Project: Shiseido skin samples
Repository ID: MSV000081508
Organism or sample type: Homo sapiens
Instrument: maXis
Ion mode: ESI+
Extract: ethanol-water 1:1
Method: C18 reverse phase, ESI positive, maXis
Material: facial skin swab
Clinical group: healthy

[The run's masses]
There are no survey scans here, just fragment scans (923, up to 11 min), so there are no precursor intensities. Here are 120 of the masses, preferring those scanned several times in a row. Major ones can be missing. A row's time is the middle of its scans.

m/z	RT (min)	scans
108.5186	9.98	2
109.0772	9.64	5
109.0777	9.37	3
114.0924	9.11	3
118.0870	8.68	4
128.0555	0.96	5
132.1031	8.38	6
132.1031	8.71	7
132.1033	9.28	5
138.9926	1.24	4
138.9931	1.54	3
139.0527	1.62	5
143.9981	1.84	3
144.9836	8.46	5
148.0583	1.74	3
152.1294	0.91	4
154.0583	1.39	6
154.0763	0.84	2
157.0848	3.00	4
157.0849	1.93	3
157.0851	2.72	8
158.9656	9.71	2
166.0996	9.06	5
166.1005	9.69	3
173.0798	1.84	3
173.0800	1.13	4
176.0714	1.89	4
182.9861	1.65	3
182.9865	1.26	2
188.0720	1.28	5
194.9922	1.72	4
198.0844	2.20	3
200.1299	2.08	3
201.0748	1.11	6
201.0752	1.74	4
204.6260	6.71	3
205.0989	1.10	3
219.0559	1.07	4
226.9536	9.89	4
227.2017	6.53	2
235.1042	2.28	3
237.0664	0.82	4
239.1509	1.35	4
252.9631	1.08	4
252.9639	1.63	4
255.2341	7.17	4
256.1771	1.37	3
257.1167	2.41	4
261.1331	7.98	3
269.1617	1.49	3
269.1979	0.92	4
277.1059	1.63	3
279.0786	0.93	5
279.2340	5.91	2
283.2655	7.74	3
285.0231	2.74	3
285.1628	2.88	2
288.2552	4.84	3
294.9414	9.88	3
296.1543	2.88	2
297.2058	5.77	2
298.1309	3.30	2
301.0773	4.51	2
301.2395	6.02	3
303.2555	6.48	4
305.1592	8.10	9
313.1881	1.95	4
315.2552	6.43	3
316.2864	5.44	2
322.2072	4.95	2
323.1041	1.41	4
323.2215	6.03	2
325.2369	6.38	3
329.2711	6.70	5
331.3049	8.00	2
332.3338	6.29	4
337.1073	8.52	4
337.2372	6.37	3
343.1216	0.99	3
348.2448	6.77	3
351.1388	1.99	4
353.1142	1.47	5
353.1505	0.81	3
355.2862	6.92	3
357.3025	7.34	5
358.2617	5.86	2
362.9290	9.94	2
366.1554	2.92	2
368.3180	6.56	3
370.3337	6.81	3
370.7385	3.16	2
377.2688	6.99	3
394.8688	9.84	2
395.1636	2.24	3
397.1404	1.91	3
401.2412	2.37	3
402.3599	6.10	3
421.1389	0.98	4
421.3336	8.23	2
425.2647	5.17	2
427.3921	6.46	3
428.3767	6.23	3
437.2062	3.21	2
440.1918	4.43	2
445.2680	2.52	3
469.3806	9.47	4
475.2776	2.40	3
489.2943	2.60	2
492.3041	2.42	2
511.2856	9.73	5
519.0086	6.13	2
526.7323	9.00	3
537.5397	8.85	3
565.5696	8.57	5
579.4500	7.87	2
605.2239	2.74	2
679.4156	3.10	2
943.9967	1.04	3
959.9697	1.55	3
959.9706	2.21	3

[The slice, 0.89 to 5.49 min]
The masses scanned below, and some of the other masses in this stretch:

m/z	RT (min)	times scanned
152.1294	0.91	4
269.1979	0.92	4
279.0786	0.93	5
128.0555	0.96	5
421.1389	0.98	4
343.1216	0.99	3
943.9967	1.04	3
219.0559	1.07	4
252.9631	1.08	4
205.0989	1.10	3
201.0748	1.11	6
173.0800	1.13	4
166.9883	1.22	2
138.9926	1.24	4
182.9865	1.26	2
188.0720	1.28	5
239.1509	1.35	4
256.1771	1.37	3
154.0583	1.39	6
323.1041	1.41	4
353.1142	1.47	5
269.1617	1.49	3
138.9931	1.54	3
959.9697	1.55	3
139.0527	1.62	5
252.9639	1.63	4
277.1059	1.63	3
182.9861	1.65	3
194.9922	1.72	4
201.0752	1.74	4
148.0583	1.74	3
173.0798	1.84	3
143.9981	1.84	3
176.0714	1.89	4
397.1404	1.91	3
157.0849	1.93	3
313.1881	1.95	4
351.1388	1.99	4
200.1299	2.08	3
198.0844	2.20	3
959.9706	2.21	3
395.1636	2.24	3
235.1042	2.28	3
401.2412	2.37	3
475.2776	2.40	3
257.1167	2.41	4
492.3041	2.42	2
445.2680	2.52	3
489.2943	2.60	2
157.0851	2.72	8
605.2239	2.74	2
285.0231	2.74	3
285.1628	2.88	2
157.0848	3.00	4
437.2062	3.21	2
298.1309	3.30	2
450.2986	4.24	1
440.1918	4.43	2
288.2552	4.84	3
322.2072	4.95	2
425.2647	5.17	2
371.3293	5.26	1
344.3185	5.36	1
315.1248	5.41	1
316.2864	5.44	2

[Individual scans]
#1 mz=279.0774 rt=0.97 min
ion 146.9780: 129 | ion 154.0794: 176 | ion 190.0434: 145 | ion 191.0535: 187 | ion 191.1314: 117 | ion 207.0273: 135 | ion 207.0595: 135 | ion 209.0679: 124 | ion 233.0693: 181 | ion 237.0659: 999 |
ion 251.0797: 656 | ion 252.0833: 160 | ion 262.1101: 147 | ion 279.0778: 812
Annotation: Tentative composition C16H11N2O3+. This scan alone may not settle the call. (p = 0.74).
Peak assignments: 233.0693 C15H9N2O+ (CH2O2 lost) | 237.0659 C14H9N2O2+ (C2H2O lost) | 251.0797 C15H11N2O2+ (CO lost) | 279.0778 C16H11N2O3+ (precursor)

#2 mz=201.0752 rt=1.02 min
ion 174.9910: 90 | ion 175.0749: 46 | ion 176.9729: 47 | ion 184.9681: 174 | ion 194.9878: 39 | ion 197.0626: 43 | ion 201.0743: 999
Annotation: Likely inorganic or metal-containing ion. This scan alone may not settle the call. (p = 0.78)

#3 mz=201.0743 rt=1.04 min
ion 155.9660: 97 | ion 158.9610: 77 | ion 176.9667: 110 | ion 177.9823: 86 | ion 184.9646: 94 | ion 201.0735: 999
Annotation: Likely inorganic or metal-containing ion. This scan alone may not settle the call. (p = 0.77)

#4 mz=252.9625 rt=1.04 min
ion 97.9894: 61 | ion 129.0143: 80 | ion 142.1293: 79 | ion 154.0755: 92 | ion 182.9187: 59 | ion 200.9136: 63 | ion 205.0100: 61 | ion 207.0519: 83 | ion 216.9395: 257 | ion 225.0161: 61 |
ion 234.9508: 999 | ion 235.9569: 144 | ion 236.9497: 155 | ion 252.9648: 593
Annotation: Likely inorganic or metal-containing ion. (p = 0.80)

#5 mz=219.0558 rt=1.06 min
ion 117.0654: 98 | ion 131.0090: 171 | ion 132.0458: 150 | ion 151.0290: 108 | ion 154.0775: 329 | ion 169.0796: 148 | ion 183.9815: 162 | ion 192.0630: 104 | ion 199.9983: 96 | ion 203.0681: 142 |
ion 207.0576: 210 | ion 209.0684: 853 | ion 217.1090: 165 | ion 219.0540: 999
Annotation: Tentative composition C14H7N2O+. This ion alone may not settle the call. Much of the strong signal is not assigned to this ion.

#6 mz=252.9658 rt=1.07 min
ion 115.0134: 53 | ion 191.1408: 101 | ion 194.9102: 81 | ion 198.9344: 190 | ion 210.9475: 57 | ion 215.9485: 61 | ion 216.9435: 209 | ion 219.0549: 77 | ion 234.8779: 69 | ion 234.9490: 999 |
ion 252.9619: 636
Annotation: Likely inorganic or metal-containing ion. (p = 0.80)

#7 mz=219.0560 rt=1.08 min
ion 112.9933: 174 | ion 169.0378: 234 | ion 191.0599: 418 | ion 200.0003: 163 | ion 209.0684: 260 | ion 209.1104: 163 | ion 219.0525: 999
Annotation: Probably not a sample metabolite as such: calcium adduct ion, CaC7H15O5+. This scan alone may not settle the call. (p = 0.89)

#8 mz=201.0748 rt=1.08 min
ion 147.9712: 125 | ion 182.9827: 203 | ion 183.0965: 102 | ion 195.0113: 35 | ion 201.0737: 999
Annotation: Likely inorganic or metal-containing ion. This scan alone may not settle the call. (p = 0.78)

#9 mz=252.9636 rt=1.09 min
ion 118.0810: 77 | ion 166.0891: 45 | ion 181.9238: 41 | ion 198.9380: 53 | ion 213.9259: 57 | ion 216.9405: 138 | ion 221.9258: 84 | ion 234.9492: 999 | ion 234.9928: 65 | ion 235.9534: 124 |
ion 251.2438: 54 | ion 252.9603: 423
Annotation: Likely inorganic or metal-containing ion. (p = 0.80)

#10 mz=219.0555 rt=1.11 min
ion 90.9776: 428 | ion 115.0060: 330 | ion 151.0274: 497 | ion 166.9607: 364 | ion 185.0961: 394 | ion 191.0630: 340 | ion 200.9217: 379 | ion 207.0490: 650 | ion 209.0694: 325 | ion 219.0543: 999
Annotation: Probably not a sample metabolite as such: calcium adduct ion, CaC7H15O5+. This scan alone may not settle the call. (p = 0.89)

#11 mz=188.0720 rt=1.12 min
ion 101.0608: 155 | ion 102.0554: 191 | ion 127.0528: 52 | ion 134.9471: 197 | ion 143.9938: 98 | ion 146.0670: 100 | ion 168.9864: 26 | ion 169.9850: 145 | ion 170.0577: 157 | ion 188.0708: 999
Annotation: Ion formula C11H10NO2+; adduct and structure open. This scan alone may not settle the call.

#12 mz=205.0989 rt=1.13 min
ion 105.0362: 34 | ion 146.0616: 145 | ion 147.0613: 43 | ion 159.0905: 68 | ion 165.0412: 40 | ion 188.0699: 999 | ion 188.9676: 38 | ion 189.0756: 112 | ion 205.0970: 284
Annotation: Tentatively Tryptophan, NC(Cc1c[nH]c2ccccc12)C(=O)O (C11H12N2O2, [M+H]+). This scan alone may not settle the call. (p = 0.69).
Chance of each structure for C11H12N2O2 [M+H]+: Tryptophan, NC(Cc1c[nH]c2ccccc12)C(=O)O 0.69 | other 0.31
Peak assignments: 146.0616 C9H8NO+ (C2H5NO lost) | 159.0905 C10H11N2+ (CH2O2 lost) | 188.0699 C11H10NO2+ (NH3 lost) | 205.0970 C11H13N2O2+ (precursor)

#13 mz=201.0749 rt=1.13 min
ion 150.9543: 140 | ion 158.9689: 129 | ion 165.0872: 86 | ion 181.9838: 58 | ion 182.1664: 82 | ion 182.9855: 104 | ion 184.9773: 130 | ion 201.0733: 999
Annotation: Likely inorganic or metal-containing ion. This scan alone may not settle the call. (p = 0.78)

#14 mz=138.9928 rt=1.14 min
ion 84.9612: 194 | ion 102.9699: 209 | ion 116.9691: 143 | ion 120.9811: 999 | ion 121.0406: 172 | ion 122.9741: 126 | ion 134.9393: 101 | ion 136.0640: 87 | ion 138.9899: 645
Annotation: Probably not a sample metabolite as such: calcium adduct ion, CaCH7O5+. (p = 0.79)

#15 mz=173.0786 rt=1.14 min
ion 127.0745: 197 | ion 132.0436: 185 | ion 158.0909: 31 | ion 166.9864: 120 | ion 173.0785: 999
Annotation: Tentative composition C6H14NaO4+.

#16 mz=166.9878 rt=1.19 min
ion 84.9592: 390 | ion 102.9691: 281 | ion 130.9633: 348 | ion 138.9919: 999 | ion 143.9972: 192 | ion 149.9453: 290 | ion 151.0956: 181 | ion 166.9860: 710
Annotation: Likely inorganic or metal-containing ion. This scan alone may not settle the call. (p = 0.53)

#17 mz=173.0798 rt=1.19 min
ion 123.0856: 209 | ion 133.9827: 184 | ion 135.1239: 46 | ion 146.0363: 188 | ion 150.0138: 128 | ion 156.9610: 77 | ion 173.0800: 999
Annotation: Tentative composition C6H14NaO4+. This ion alone may not settle the call.

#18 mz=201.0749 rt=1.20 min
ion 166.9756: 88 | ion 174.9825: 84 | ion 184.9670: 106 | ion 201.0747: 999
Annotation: Likely inorganic or metal-containing ion. This scan alone may not settle the call. (p = 0.78)

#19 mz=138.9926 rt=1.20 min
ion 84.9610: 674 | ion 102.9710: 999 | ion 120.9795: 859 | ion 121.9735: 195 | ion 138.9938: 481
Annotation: Probably not a sample metabolite as such: calcium adduct ion, CaCH7O5+. (p = 0.79)

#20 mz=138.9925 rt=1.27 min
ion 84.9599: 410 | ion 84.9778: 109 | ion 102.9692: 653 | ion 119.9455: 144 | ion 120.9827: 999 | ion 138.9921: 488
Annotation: Probably not a sample metabolite as such: calcium adduct ion, CaCH7O5+. (p = 0.79)

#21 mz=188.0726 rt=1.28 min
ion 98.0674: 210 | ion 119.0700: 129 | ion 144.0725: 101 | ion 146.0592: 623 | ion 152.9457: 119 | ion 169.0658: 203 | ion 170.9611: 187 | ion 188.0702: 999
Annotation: Ion formula C11H10NO2+; adduct and structure open. This scan alone may not settle the call.

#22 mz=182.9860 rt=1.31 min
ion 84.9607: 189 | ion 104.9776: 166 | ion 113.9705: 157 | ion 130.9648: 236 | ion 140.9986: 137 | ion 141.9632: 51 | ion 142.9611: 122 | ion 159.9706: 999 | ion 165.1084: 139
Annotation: Tentative composition C9H4NaOS+. Much of the strong signal is not assigned to this ion.

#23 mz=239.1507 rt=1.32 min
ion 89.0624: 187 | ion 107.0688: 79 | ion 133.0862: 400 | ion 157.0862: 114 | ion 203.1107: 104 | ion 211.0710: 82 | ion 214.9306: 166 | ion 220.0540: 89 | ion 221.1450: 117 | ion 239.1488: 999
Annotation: Tentatively pentaethylene glycol, OCCOCCOCCOCCOCCO (C10H22O6, [M+H]+).

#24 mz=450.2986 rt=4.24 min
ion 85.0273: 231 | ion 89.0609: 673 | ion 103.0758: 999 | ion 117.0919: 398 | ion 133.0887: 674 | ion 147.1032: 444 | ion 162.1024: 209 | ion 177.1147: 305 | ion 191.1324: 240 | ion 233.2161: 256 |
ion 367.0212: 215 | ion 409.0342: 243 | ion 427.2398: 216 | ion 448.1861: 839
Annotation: Small ions: 89.0609 C4H9O2+. Often a marker: 89.0609 (polyethylene glycol unit); isomers are possible.

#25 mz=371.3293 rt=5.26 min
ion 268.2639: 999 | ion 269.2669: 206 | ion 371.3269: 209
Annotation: Tentative composition C21H43N2O3+. (p = 0.77).
Peak assignments: 268.2639 C17H34NO+ | 371.3269 C21H43N2O3+ (precursor)

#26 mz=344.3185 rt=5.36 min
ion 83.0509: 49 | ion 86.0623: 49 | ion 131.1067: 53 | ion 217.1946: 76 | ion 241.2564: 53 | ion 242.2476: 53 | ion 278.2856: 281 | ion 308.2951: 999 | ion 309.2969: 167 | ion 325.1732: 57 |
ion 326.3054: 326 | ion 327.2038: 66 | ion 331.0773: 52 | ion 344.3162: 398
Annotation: C20H42NO3+; most likely C20H41NO3 as [M+H]+. No structure assigned. (p = 0.89).
Peak assignments: 83.0509 C5H7O+ | 131.1067 C7H15O2+ | 242.2476 C15H32NO+ | 278.2856 C19H36N+ | 308.2951 C20H38NO+ (2 H2O lost) | 326.3054 C20H40NO2+ (H2O lost) | 344.3162 C20H42NO3+ (precursor)

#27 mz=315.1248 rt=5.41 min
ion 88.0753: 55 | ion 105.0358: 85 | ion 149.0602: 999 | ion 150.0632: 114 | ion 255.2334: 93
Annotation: [M+H]+ of C18H18O5, probably Diethylene glycol dibenzoate, O=C(OCCOCCOC(=O)c1ccccc1)c1ccccc1. This scan alone may not settle the call. (p = 0.83).
Chance of each structure for C18H18O5 [M+H]+: Diethylene glycol dibenzoate, O=C(OCCOCCOC(=O)c1ccccc1)c1ccccc1 0.83 | other 0.17
Peak assignments: 149.0602 C9H9O2+ (piece *CCOC(=O)c1ccccc1)

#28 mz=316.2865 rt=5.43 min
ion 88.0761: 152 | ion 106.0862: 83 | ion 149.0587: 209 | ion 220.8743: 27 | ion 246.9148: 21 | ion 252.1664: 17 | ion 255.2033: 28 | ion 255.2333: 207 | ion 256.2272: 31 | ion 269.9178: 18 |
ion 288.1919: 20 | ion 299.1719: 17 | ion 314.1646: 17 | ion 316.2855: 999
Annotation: C18H38NO3+; most likely C18H37NO3 as [M+H]+. No structure assigned. (p = 0.88). Likely class: Fatty Acyls.
Chance of each structure for C18H37NO3 [M+H]+: N,N-bis(2-hydroxyethyl)tetradecanamide, CCCCCCCCCCCCCC(=O)N(CCO)CCO 0.13 | 2-(2-hydroxyethylamino)ethyl tetradecanoate, CCCCCCCCCCCCCC(=O)OCCNCCO 0.12 | other 0.75
Peak assignments: 88.0761 C4H10NO+ | 106.0862 C4H12NO2+ | 255.2333 C16H31O2+ (C2H7NO lost) | 256.2272 C15H30NO2+ (C3H8O lost) | 316.2855 C18H38NO3+ (precursor)

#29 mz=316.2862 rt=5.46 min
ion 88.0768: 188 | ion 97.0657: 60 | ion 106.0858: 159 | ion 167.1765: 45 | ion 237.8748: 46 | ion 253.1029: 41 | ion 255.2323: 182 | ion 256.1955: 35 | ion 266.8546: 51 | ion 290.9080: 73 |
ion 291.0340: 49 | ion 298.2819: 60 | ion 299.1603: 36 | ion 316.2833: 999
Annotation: C18H38NO3+; most likely C18H37NO3 as [M+H]+. No structure assigned. (p = 0.84).
Chance of each structure for C18H37NO3 [M+H]+: N,N-bis(2-hydroxyethyl)tetradecanamide, CCCCCCCCCCCCCC(=O)N(CCO)CCO 0.29 | other 0.71
Peak assignments: 88.0768 C4H10NO+ | 97.0657 C6H9O+ | 106.0858 C4H12NO2+ | 255.2323 C16H31O2+ (C2H7NO lost) | 316.2833 C18H38NO3+ (precursor)

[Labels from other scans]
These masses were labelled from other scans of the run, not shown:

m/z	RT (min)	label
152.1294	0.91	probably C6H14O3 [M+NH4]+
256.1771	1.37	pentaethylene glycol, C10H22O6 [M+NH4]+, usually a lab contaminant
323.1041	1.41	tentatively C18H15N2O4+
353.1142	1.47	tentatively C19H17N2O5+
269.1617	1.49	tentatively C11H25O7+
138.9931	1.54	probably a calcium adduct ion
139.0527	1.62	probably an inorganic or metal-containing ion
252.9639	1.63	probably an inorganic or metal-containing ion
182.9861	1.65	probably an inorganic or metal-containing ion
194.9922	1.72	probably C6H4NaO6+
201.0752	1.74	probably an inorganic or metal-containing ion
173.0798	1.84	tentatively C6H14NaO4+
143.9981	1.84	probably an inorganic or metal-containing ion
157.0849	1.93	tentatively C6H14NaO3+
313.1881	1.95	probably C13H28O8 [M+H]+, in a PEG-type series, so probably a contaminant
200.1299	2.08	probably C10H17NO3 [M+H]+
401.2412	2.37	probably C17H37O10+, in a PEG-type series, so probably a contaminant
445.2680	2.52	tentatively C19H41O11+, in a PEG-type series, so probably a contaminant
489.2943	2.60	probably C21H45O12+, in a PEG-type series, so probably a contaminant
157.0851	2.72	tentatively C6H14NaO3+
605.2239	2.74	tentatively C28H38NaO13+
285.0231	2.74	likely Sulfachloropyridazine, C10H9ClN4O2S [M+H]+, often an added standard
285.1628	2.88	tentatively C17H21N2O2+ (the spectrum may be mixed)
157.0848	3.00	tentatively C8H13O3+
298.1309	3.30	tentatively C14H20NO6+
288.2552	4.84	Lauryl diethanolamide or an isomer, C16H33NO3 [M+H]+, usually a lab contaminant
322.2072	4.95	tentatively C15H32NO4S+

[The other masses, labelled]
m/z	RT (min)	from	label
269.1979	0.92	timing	probably [2M+H]+ of the molecule that gives 152.1294 (C6H14O3)
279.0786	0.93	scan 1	tentatively C16H11N2O3+
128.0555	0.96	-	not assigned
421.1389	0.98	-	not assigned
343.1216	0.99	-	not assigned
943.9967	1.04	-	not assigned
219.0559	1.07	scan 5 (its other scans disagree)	tentatively C14H7N2O+ (the spectrum may be mixed)
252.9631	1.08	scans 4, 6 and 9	probably an inorganic or metal-containing ion
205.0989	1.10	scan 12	tentatively Tryptophan, C11H12N2O2 [M+H]+
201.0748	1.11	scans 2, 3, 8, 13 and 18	probably an inorganic or metal-containing ion
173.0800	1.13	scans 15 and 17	tentatively C6H14NaO4+
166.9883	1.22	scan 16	probably an inorganic or metal-containing ion
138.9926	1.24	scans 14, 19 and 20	probably a calcium adduct ion
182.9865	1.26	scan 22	tentatively C9H4NaOS+ (the spectrum may be mixed)
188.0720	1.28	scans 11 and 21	probably C11H10NO2+
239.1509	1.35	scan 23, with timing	probably [M+H]+ of the molecule that gives 256.1771 (pentaethylene glycol), usually a lab contaminant
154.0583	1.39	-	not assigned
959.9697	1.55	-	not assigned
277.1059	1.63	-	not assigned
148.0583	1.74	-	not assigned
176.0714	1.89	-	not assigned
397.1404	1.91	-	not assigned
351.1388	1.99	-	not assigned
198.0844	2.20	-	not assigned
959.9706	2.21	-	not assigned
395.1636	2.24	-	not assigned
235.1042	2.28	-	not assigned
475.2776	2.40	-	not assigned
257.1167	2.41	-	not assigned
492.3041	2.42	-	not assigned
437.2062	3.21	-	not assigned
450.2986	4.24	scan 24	not assigned
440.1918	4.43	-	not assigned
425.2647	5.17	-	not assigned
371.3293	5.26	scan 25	tentatively C21H43N2O3+
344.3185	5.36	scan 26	probably C20H41NO3 [M+H]+
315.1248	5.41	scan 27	likely Diethylene glycol dibenzoate, C18H18O5 [M+H]+, usually a lab contaminant
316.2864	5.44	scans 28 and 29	probably C18H37NO3 [M+H]+

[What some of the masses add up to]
- At 0.91 min, 2 masses probably come from one molecule, C6H14O3: 152.1294 [M+NH4]+ and 269.1979 [2M+H]+.
- At 1.37 min, 2 masses probably come from one molecule, pentaethylene glycol (C10H22O6), usually a lab contaminant: 256.1771 [M+NH4]+ and 239.1509 [M+H]+.